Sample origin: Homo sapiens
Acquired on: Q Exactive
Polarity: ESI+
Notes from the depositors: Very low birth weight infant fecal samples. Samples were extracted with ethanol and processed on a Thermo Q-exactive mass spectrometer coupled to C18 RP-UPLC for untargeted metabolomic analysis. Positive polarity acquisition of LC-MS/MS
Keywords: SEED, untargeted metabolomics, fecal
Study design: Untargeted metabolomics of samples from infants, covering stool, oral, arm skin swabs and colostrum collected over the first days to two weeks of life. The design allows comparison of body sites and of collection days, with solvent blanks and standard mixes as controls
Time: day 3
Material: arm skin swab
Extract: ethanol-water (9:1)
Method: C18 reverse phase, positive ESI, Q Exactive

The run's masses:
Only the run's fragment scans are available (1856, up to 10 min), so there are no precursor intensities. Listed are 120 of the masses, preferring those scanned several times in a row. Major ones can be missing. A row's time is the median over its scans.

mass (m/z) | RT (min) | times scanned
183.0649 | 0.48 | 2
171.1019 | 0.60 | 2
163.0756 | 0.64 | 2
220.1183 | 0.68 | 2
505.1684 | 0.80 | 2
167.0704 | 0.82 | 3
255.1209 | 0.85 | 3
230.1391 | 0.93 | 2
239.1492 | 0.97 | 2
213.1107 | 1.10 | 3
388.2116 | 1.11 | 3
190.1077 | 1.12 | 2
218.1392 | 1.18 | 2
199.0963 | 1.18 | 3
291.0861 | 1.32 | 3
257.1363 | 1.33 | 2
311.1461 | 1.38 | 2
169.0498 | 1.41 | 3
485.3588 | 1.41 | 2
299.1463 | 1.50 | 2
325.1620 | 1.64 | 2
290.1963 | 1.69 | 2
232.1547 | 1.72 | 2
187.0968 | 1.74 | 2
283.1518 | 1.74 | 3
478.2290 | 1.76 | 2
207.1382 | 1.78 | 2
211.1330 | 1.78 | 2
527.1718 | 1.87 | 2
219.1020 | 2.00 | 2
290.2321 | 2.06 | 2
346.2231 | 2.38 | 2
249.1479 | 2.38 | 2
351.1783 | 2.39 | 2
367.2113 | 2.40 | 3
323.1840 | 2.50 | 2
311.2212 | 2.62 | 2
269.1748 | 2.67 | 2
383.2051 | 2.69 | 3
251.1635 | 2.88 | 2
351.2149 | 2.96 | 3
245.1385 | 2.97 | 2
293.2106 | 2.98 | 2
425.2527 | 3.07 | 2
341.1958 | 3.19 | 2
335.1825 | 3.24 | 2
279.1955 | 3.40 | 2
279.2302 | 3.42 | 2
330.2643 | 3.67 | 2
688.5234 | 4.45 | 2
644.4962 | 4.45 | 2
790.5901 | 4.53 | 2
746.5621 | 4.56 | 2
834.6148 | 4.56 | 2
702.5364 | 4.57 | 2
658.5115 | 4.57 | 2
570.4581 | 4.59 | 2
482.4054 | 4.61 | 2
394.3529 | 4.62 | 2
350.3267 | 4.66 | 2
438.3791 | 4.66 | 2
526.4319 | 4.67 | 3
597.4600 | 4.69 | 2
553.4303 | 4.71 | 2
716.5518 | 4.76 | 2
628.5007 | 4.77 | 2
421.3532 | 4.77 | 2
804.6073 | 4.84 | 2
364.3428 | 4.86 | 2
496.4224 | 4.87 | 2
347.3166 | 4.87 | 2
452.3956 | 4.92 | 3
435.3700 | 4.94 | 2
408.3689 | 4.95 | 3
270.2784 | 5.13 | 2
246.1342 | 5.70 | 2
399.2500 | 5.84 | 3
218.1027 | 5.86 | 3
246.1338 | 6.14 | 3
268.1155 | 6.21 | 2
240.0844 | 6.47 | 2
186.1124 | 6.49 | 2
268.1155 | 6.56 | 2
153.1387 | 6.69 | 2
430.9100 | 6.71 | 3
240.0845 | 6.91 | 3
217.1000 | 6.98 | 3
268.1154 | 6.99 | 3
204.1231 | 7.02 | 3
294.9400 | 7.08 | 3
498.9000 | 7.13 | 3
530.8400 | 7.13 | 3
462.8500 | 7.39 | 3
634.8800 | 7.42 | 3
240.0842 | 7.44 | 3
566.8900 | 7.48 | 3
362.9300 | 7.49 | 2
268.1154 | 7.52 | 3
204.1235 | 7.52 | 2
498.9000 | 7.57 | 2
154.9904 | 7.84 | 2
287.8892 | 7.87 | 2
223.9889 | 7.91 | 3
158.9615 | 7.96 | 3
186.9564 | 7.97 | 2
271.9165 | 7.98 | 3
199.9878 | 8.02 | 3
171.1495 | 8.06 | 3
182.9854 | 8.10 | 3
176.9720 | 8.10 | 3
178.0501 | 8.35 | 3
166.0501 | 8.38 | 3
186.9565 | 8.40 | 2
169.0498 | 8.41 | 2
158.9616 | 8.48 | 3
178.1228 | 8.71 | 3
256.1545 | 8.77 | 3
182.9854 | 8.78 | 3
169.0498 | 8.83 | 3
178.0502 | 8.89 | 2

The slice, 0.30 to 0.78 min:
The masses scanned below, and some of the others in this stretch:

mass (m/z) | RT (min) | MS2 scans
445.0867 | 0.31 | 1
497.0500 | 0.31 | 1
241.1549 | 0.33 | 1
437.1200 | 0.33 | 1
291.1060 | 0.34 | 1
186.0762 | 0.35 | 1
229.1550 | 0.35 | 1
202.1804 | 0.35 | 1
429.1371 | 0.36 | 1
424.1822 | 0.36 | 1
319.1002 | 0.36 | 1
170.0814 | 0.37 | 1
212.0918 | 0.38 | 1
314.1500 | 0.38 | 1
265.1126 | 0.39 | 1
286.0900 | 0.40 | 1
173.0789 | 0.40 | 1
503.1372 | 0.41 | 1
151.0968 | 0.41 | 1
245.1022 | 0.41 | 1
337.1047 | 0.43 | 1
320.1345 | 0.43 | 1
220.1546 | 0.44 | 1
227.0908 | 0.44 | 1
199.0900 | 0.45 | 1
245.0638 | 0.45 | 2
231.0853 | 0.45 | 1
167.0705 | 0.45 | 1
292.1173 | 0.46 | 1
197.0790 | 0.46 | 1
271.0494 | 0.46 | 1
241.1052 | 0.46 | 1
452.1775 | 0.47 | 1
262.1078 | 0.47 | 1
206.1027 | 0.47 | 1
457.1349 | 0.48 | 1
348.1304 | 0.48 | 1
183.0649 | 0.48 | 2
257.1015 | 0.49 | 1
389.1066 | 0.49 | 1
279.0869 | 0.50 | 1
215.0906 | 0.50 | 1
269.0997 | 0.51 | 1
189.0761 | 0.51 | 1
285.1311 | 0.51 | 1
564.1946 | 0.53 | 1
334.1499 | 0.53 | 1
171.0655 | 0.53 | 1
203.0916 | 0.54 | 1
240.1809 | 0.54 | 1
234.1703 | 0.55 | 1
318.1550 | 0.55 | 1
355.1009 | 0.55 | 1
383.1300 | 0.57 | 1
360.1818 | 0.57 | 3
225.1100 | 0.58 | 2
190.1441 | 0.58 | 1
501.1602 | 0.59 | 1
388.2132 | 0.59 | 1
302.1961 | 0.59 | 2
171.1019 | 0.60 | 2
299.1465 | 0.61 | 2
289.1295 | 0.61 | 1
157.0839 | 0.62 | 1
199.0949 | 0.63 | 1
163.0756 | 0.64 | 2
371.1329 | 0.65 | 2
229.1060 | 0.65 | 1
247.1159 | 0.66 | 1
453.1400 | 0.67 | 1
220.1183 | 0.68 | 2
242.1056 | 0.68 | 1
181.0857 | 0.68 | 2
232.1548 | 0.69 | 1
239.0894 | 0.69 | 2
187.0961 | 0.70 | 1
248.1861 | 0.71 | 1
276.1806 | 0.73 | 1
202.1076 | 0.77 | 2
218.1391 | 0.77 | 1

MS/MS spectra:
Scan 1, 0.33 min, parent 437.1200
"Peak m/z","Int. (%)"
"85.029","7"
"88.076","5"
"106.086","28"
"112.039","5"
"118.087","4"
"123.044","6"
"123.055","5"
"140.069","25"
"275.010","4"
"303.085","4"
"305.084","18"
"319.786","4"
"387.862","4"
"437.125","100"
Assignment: Small ions: 118.087 C5H12NO2+, 112.039 C5H6NO2+, 106.086 C4H12NO2+, 88.076 C4H10NO+, 85.029 C4H5O2+. Formula: undetermined. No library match.

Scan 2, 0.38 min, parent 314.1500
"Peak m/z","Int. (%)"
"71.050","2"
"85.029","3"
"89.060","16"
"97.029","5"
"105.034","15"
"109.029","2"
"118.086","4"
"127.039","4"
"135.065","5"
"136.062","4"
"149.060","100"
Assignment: C17H20N3O3+; most likely C17H19N3O3 as [M+H]+. No structure assigned.
Peak assignments:
  97.029 C5H5O2+
  105.034 C7H5O+
  149.060 C9H9O2+

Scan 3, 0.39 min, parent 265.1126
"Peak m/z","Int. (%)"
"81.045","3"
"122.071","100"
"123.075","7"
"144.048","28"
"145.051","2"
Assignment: Ion formula C12H17N4OS+; adduct and structure open. Likely class: Diazines.
Peak assignments:
  122.071 C6H8N3+
  144.048 C6H10NOS+

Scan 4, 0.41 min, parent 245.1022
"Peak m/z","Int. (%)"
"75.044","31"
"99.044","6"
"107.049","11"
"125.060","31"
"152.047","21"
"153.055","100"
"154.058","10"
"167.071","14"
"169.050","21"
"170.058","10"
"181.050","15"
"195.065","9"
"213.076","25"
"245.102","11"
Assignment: C11H17O6+; most likely C11H16O6 as [M+H]+. No structure assigned.
Peak assignments:
  75.044 C3H7O2+
  99.044 C5H7O2+
  107.049 C7H7O+
  125.060 C7H9O2+
  152.047 C8H8O3+•
  153.055 C8H9O3+ (loss of C3H8O3)
  167.071 C9H11O3+ (loss of C2H6O3)
  169.050 C8H9O4+ (loss of C3H8O2)
  181.050 C9H9O4+
  195.065 C10H11O4+
  213.076 C10H13O5+ (loss of CH4O)
  245.102 C11H17O6+ precursor

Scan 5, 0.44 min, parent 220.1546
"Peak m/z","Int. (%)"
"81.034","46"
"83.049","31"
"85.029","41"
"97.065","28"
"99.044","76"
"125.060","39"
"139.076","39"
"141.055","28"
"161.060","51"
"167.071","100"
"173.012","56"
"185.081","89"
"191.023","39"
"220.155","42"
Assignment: Tentative composition C10H22NO4+. This scan alone may not settle the call.
Peak assignments:
  81.034 C5H5O+
  83.049 C5H7O+
  85.029 C4H5O2+
  97.065 C6H9O+
  99.044 C5H7O2+
  125.060 C7H9O2+
  139.076 C8H11O2+
  220.155 C10H22NO4+ precursor

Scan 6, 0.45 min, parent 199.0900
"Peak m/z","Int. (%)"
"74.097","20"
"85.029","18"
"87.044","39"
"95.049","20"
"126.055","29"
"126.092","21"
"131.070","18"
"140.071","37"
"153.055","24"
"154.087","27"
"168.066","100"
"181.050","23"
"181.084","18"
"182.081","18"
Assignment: Small ions: 74.097 C4H12N+. Formula: undetermined. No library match.

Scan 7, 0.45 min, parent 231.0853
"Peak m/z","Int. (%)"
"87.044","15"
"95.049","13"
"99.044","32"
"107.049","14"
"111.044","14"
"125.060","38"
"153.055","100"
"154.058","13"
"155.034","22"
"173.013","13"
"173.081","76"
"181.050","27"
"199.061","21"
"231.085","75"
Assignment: C8H16NaO6+; most likely C8H16O6 as [M+Na]+. No structure assigned. This scan alone may not settle the call.
Peak assignments:
  87.044 C4H7O2+
  95.049 C6H7O+
  99.044 C5H7O2+
  107.049 C7H7O+
  111.044 C6H7O2+
  125.060 C7H9O2+
  153.055 C8H9O3+
  173.081 C8H13O4+
  231.085 C8H16NaO6+ precursor

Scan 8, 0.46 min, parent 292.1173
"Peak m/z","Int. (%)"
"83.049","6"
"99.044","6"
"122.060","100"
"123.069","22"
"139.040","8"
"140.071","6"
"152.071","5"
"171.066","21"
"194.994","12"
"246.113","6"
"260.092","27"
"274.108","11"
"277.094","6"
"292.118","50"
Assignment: Tentative composition C15H18NO5+.
Peak assignments:
  83.049 C5H7O+
  99.044 C5H7O2+
  122.060 C7H8NO+
  139.040 C7H7O3+
  140.071 C7H10NO2+
  152.071 C8H10NO2+
  171.066 C8H11O4+
  246.113 C14H16NO3+ (loss of CH2O2)
  260.092 C14H14NO4+ (loss of CH4O)
  274.108 C15H16NO4+ (loss of H2O)
  292.118 C15H18NO5+ precursor

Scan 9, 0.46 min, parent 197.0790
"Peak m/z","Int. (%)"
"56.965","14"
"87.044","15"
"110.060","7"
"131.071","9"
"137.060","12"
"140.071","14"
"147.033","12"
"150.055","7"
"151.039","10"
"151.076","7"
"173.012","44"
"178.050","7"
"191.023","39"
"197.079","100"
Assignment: Tentative composition C8H14NaO4+. This scan alone may not settle the call.

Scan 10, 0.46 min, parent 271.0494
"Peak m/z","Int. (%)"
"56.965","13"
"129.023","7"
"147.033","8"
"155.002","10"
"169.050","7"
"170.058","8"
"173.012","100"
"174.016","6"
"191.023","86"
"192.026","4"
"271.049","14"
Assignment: Likely metal adduct ion.

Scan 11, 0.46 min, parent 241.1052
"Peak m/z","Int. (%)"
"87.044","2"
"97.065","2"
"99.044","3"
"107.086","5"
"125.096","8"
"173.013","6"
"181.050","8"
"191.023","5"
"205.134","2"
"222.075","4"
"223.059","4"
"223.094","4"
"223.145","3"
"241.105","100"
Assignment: Neutral losses: H2O to 223.094. Small ions: 87.044 C4H7O2+. Formula: undetermined. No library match.

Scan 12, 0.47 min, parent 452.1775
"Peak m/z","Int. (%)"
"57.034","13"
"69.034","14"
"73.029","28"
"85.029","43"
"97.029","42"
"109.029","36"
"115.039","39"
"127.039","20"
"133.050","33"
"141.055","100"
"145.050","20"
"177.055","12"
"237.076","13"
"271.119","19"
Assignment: C18H30NO12+; most likely C18H26O12 as [M+NH4]+. No structure assigned.
Peak assignments:
  57.034 C3H5O+
  69.034 C4H5O+
  73.029 C3H5O2+
  85.029 C4H5O2+
  97.029 C5H5O2+
  109.029 C6H5O2+
  115.039 C5H7O3+
  127.039 C6H7O3+
  133.050 C5H9O4+
  141.055 C7H9O3+
  145.050 C6H9O4+
  177.055 C10H9O3+
  237.076 C12H13O5+
  271.119 C13H19O6+

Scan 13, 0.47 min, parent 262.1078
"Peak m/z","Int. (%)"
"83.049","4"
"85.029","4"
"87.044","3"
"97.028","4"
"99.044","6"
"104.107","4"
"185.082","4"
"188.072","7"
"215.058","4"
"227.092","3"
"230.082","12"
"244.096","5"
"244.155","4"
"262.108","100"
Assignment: Ion C14H16NO4+; neutral C14H15NO4, RDBE 8; structure open.
Peak assignments:
  83.049 C5H7O+
  85.029 C4H5O2+
  87.044 C4H7O2+
  97.028 C5H5O2+
  99.044 C5H7O2+
  185.082 C9H13O4+ (loss of C5H3N)
  188.072 C11H10NO2+ (loss of C3H6O2)
  215.058 C12H9NO3+•
  230.082 C13H12NO3+ (loss of CH4O)
  244.096 C14H14NO3+ (loss of H2O)
  262.108 C14H16NO4+ precursor

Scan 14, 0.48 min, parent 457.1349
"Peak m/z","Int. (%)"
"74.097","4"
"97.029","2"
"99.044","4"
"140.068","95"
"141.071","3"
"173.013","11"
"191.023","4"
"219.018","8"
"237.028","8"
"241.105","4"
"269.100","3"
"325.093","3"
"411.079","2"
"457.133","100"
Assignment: Elutes with scan 12, and the two masses fit one molecule, C18H26O12, as [M+NH4]+ there and [M+Na]+ here. That would make the ion C18H26NaO12+.

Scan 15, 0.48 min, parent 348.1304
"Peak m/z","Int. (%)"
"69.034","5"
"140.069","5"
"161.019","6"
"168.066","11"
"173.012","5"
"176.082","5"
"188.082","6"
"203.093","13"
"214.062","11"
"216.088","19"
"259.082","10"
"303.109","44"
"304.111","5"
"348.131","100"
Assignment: C14H22NO9+; most likely C14H21NO9 as [M+H]+. No structure assigned. This scan alone may not settle the call.
Peak assignments:
  69.034 C4H5O+
  168.066 C8H10NO3+
  203.093 C12H13NO2+•
  214.062 C13H10O3+•
  216.088 C9H14NO5+
  259.082 C11H15O7+ (loss of C3H7NO2)
  303.109 C13H19O8+ (loss of CH3NO)
  348.131 C14H22NO9+ precursor

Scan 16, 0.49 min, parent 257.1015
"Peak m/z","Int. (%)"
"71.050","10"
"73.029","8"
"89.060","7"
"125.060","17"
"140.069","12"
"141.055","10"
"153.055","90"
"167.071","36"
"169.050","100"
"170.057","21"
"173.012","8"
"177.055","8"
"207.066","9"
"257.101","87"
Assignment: Tentative composition C12H17O6+.
Peak assignments:
  71.050 C4H7O+
  73.029 C3H5O2+
  89.060 C4H9O2+
  125.060 C7H9O2+
  141.055 C7H9O3+
  153.055 C8H9O3+
  167.071 C9H11O3+ (loss of C3H6O3)
  169.050 C8H9O4+ (loss of C4H8O2)
  170.057 C8H10O4+•
  177.055 C10H9O3+
  207.066 C11H11O4+
  257.101 C12H17O6+ precursor

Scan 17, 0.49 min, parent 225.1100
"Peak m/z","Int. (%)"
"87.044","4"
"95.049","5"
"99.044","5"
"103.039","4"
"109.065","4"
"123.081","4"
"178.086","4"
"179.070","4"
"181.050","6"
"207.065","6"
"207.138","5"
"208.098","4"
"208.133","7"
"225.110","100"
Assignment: Small ions: 103.039 C4H7O3+, 87.044 C4H7O2+. Formula: undetermined. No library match.

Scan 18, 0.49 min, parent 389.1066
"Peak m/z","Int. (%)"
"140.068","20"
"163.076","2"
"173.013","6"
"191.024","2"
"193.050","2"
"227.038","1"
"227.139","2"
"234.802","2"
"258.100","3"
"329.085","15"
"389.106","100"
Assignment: Tentative composition C14H22NaO11+. This ion alone may not settle the call.

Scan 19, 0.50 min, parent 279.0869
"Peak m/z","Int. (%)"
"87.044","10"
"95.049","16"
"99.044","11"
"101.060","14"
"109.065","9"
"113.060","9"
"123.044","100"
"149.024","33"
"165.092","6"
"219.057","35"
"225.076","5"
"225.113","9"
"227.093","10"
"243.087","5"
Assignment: Small ions: 113.060 C6H9O2+, 87.044 C4H7O2+. Formula: undetermined. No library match.

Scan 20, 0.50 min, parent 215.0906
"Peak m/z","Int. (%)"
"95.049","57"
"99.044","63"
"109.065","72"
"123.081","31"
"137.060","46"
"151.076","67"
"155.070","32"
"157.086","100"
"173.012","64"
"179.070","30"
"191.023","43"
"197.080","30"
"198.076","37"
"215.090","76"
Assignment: Neutral losses: H2O to 197.080, 2 H2O to 179.070, C2H4O2 to 155.070, CH2O2 + H2O to 151.076. Formula: undetermined. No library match.

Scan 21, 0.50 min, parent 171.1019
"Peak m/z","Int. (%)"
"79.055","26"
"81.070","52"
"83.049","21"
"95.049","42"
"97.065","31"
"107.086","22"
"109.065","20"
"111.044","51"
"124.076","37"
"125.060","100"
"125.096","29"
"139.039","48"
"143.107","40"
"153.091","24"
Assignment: C9H15O3+; most likely C9H14O3 as [M+H]+. No structure assigned.
Peak assignments:
  79.055 C6H7+ (loss of C3H8O3)
  81.070 C6H9+ (loss of C3H6O3)
  83.049 C5H7O+ (loss of C4H8O2)
  95.049 C6H7O+ (loss of C3H8O2)
  97.065 C6H9O+ (loss of C3H6O2)
  107.086 C8H11+ (loss of CH2O2 + H2O)
  109.065 C7H9O+ (loss of C2H6O2)
  111.044 C6H7O2+ (loss of C3H8O)
  125.060 C7H9O2+ (loss of C2H6O)
  143.107 C8H15O2+ (loss of CO)
  153.091 C9H13O2+ (loss of H2O)

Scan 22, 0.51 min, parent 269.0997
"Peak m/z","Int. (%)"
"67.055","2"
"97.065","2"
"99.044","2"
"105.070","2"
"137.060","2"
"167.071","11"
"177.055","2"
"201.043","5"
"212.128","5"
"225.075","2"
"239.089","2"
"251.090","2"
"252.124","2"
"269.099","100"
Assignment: Neutral losses: H2O to 251.090, CH2O to 239.089. Small ions: 105.070 C8H9+, 67.055 C5H7+. Formula: undetermined. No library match.

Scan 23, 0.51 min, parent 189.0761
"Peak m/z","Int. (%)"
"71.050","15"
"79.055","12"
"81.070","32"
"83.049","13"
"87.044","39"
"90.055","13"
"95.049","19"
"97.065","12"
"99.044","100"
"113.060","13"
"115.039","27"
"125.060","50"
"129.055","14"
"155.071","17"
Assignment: Ion formula C8H13O5+; adduct and structure open.
Peak assignments:
  71.050 C4H7O+
  79.055 C6H7+
  81.070 C6H9+
  83.049 C5H7O+
  87.044 C4H7O2+
  95.049 C6H7O+ (loss of C2H6O4)
  97.065 C6H9O+ (loss of C2H4O4)
  99.044 C5H7O2+ (loss of C3H6O3)
  113.060 C6H9O2+ (loss of C2H4O3)
  115.039 C5H7O3+ (loss of C3H6O2)
  125.060 C7H9O2+ (loss of CH2O2 + H2O)
  129.055 C6H9O3+ (loss of C2H4O2)

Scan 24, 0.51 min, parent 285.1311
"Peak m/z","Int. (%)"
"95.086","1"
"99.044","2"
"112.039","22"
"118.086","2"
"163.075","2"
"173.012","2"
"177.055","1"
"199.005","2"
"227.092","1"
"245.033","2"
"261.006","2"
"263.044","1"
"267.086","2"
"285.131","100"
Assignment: Tentative composition C12H22NaO6+. The call may need more than this one scan.

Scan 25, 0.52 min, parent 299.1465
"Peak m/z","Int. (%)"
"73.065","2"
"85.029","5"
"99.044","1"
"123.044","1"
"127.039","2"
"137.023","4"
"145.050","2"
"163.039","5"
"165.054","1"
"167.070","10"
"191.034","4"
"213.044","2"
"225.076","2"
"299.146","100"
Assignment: Small ions: 85.029 C4H5O2+. Formula: undetermined. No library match.

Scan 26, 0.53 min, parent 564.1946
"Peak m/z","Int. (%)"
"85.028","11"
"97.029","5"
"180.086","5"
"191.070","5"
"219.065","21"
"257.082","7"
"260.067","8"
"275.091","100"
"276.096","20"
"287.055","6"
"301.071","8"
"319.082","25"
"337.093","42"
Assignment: C23H34NO15+; most likely C23H30O15 as [M+NH4]+. No structure assigned.
Peak assignments:
  85.028 C4H5O2+
  97.029 C5H5O2+
  180.086 C6H14NO5+
  191.070 C11H11O3+
  219.065 C12H11O4+
  257.082 C15H13O4+
  275.091 C15H15O5+
  287.055 C15H11O6+
  301.071 C16H13O6+
  337.093 C16H17O8+

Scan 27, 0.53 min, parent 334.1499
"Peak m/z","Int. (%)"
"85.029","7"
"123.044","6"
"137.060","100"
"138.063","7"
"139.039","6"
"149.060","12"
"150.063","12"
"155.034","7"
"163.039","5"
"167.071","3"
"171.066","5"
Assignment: Likely 2-Hydroxy-4-(2-hydroxyethyl)phenyl-beta-D-glucopyranoside, OCCc1ccc(OC2OC(CO)C(O)C(O)C2O)c(O)c1 or a close isomer (C14H20O8, [M+NH4]+). Likely class: Organooxygen compounds.
Peak assignments:
  85.029 C4H5O2+
  123.044 C7H7O2+
  137.060 C8H9O2+
  139.039 C7H7O3+
  149.060 C9H9O2+
  155.034 C7H7O4+
  163.039 C9H7O3+
  171.066 C8H11O4+

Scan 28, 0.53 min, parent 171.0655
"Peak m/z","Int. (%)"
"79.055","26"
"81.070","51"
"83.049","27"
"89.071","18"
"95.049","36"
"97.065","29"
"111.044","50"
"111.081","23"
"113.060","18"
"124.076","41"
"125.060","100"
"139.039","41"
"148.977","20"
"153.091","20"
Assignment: C8H11O4+; most likely C8H10O4 as [M+H]+. No structure assigned.
Peak assignments:
  79.055 C6H7+ (loss of C2H4O4)
  81.070 C6H9+ (loss of C2H2O4)
  83.049 C5H7O+ (loss of C3H4O3)
  95.049 C6H7O+ (loss of C2H4O3)
  97.065 C6H9O+ (loss of C2H2O3)
  111.044 C6H7O2+ (loss of C2H4O2)
  113.060 C6H9O2+ (loss of C2H2O2)
  125.060 C7H9O2+ (loss of CH2O2)
  139.039 C7H7O3+ (loss of CH4O)

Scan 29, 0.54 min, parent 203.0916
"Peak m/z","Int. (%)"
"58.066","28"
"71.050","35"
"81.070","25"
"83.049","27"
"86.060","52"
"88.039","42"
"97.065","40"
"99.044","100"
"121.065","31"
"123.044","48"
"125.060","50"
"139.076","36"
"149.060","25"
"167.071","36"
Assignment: Ion formula C9H15O5+; adduct and structure open. This scan alone may not settle the call.
Peak assignments:
  71.050 C4H7O+
  81.070 C6H9+
  83.049 C5H7O+
  97.065 C6H9O+
  99.044 C5H7O2+
  121.065 C8H9O+
  123.044 C7H7O2+
  125.060 C7H9O2+ (loss of C2H6O3)
  139.076 C8H11O2+ (loss of CH2O2 + H2O)
  149.060 C9H9O2+ (loss of 3 H2O)
  167.071 C9H11O3+ (loss of 2 H2O)

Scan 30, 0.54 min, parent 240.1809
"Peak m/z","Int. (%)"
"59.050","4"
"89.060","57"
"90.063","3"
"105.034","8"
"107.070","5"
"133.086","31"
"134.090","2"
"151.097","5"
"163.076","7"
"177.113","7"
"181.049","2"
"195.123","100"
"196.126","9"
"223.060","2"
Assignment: Likely 3,6,9,12-Tetraoxatetradecan-1-ol, CCOCCOCCOCCOCCO (C10H22O5, [M+NH4]+). Likely class: Organooxygen compounds.
Chance of each structure for C10H22O5 [M+NH4]+:
  3,6,9,12-Tetraoxatetradecan-1-ol, CCOCCOCCOCCOCCO (0.73)
  other (0.27)
Peak assignments:
  59.050 C3H7O+
  89.060 C4H9O2+
  107.070 C4H11O3+
  151.097 C6H15O4+ (loss of C4H11NO)
  177.113 C8H17O4+
  195.123 C8H19O5+ (loss of C2H7N)

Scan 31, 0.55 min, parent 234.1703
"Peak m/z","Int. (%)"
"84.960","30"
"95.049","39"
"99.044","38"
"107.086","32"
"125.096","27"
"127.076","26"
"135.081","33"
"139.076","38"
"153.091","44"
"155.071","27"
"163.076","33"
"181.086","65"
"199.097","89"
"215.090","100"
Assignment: C11H24NO4+; most likely C11H20O4 as [M+NH4]+. No structure assigned.
Peak assignments:
  95.049 C6H7O+
  99.044 C5H7O2+
  107.086 C8H11+
  127.076 C7H11O2+
  135.081 C9H11O+
  139.076 C8H11O2+
  153.091 C9H13O2+

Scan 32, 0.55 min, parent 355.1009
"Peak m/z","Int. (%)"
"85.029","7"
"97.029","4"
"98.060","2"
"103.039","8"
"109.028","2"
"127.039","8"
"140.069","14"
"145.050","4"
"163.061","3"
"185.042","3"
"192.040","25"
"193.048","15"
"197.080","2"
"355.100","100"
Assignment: C14H20NaO9+; most likely C14H20O9 as [M+Na]+. No structure assigned. Likely class: Organooxygen compounds.
Peak assignments:
  85.029 C4H5O2+
  97.029 C5H5O2+
  103.039 C4H7O3+
  109.028 C6H5O2+
  127.039 C6H7O3+
  145.050 C6H9O4+
  163.061 C6H11O5+
  185.042 C6H10NaO5+
  192.040 C8H9NaO4+•
  193.048 C8H10NaO4+
  355.100 C14H20NaO9+ precursor

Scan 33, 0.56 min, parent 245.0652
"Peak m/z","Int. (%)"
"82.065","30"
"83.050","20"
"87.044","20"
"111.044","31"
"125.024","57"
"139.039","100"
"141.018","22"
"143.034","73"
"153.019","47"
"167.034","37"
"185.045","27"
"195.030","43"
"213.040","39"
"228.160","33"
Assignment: Tentative composition C10H13O7+.
Peak assignments:
  83.050 C5H7O+
  87.044 C4H7O2+
  111.044 C6H7O2+
  125.024 C6H5O3+
  139.039 C7H7O3+
  141.018 C6H5O4+
  143.034 C6H7O4+
  153.019 C7H5O4+ (loss of C3H8O3)
  167.034 C8H7O4+ (loss of C2H6O3)
  185.045 C8H9O5+ (loss of C2H4O2)
  195.030 C9H7O5+
  213.040 C9H9O6+ (loss of CH4O)

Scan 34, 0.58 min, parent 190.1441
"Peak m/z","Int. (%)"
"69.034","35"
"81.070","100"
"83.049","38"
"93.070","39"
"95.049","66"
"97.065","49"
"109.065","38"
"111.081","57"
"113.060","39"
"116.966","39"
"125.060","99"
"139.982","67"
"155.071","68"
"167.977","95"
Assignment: Ion formula C9H20NO3+; adduct and structure open.
Peak assignments:
  69.034 C4H5O+
  81.070 C6H9+
  83.049 C5H7O+
  93.070 C7H9+
  95.049 C6H7O+
  97.065 C6H9O+
  109.065 C7H9O+
  111.081 C7H11O+
  113.060 C6H9O2+

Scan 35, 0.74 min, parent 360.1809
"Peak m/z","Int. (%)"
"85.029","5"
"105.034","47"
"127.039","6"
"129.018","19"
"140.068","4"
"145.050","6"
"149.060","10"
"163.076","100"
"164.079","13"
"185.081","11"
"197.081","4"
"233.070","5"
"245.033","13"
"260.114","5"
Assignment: C20H26NO5+; most likely C20H22O5 as [M+NH4]+. No structure assigned. Likely class: Benzene and substituted derivatives.
Peak assignments:
  85.029 C4H5O2+
  105.034 C7H5O+
  127.039 C6H7O3+
  129.018 C5H5O4+
  145.050 C6H9O4+
  149.060 C9H9O2+
  163.076 C10H11O2+
  185.081 C9H13O4+
  197.081 C10H13O4+

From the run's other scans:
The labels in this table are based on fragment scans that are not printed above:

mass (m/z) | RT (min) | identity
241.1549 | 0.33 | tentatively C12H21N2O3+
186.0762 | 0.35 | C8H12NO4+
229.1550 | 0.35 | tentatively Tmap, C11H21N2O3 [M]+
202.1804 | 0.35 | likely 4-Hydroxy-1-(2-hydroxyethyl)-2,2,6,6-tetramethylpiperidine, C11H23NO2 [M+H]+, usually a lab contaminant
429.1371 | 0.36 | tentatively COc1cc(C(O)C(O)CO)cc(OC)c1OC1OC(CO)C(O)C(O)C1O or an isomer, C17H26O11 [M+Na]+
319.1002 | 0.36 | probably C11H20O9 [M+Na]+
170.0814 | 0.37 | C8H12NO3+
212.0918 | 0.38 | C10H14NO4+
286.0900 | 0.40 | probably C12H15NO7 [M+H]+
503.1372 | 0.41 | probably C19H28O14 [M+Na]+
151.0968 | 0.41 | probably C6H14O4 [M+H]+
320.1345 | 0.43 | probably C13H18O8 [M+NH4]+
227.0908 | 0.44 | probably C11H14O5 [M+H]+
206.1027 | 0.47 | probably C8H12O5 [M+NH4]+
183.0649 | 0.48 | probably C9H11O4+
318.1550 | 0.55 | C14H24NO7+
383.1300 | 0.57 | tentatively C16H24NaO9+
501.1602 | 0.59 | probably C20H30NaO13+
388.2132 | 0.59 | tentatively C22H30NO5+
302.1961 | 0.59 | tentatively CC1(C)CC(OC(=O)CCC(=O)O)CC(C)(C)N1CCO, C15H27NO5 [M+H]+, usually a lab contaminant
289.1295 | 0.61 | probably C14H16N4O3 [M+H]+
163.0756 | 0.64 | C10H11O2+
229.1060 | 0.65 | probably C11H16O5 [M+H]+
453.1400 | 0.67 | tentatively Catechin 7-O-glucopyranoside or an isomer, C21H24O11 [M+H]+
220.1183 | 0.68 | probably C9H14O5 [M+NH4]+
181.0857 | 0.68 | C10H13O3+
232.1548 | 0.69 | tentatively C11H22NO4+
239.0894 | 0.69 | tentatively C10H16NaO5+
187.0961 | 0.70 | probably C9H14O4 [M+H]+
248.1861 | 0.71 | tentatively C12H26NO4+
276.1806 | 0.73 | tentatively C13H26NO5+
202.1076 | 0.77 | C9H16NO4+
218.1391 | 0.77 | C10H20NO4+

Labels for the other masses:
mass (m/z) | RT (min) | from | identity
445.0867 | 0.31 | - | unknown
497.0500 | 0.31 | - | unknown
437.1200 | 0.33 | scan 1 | unknown
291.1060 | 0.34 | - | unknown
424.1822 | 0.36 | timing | probably [M+NH4]+ of the molecule that gives 429.1371 (C17H26O11)
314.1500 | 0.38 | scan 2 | probably C17H19N3O3 [M+H]+
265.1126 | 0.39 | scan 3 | C12H17N4OS+
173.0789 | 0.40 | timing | probably [M+Na]+ of the molecule that gives 151.0968 (C6H14O4)
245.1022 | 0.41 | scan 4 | probably C11H16O6 [M+H]+
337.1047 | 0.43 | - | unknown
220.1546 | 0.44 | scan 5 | tentatively C10H22NO4+
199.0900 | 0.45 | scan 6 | unknown
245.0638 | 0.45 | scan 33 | tentatively C10H13O7+
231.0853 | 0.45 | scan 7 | probably C8H16O6 [M+Na]+
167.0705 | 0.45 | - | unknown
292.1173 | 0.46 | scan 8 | tentatively C15H18NO5+
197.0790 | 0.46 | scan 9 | tentatively C8H14NaO4+
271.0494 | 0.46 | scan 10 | probably a metal adduct ion
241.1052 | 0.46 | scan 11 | unknown
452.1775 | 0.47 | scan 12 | probably C18H26O12 [M+NH4]+
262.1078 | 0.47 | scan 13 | C14H16NO4+
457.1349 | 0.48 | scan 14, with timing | probably [M+Na]+ of the molecule that gives 452.1775 (C18H26O12)
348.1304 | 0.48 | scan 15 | probably C14H21NO9 [M+H]+
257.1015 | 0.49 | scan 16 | tentatively C12H17O6+
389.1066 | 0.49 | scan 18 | tentatively C14H22NaO11+
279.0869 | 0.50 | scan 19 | unknown
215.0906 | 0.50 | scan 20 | unknown
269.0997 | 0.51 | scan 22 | unknown
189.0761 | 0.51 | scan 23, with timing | probably [M+H]+ of the molecule that gives 206.1027 (C8H12O5)
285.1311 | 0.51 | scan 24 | tentatively C12H22NaO6+
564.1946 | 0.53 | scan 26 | probably C23H30O15 [M+NH4]+
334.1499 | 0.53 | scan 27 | likely 2-Hydroxy-4-(2-hydroxyethyl)phenyl-beta-D-glucopyranoside or an isomer, C14H20O8 [M+NH4]+
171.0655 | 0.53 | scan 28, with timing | probably [M+H-H2O]+ of the molecule that gives 206.1027 (C8H12O5)
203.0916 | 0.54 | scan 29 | probably C9H15O5+
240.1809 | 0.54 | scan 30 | likely 3,6,9,12-Tetraoxatetradecan-1-ol, C10H22O5 [M+NH4]+, usually a lab contaminant
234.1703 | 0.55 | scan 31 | probably C11H20O4 [M+NH4]+
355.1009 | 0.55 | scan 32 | probably C14H20O9 [M+Na]+
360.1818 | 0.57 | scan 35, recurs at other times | probably C20H22O5 [M+NH4]+ (perhaps background, or a peak's tail)
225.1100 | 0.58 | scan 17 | unknown
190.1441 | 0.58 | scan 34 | C9H20NO3+
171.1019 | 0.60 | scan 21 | probably C9H14O3 [M+H]+
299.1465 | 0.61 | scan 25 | unknown
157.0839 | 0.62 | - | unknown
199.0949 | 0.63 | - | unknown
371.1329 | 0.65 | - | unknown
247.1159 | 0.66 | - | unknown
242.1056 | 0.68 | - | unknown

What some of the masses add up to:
- At 0.36 min, 2 masses probably come from one molecule, tentatively COc1cc(C(O)C(O)CO)cc(OC)c1OC1OC(CO)C(O)C(O)C1O or an isomer (C17H26O11): 429.1371 [M+Na]+ and 424.1822 [M+NH4]+.
- At 0.41 min, 2 masses probably come from one molecule, C6H14O4: 151.0968 [M+H]+ and 173.0789 [M+Na]+.
- At 0.47 min, 2 masses probably come from one molecule, C18H26O12: 452.1775 [M+NH4]+ and 457.1349 [M+Na]+.
- At 0.47 min, 3 masses probably come from one molecule, C8H12O5: 206.1027 [M+NH4]+, 189.0761 [M+H]+ and 171.0655 [M+H-H2O]+.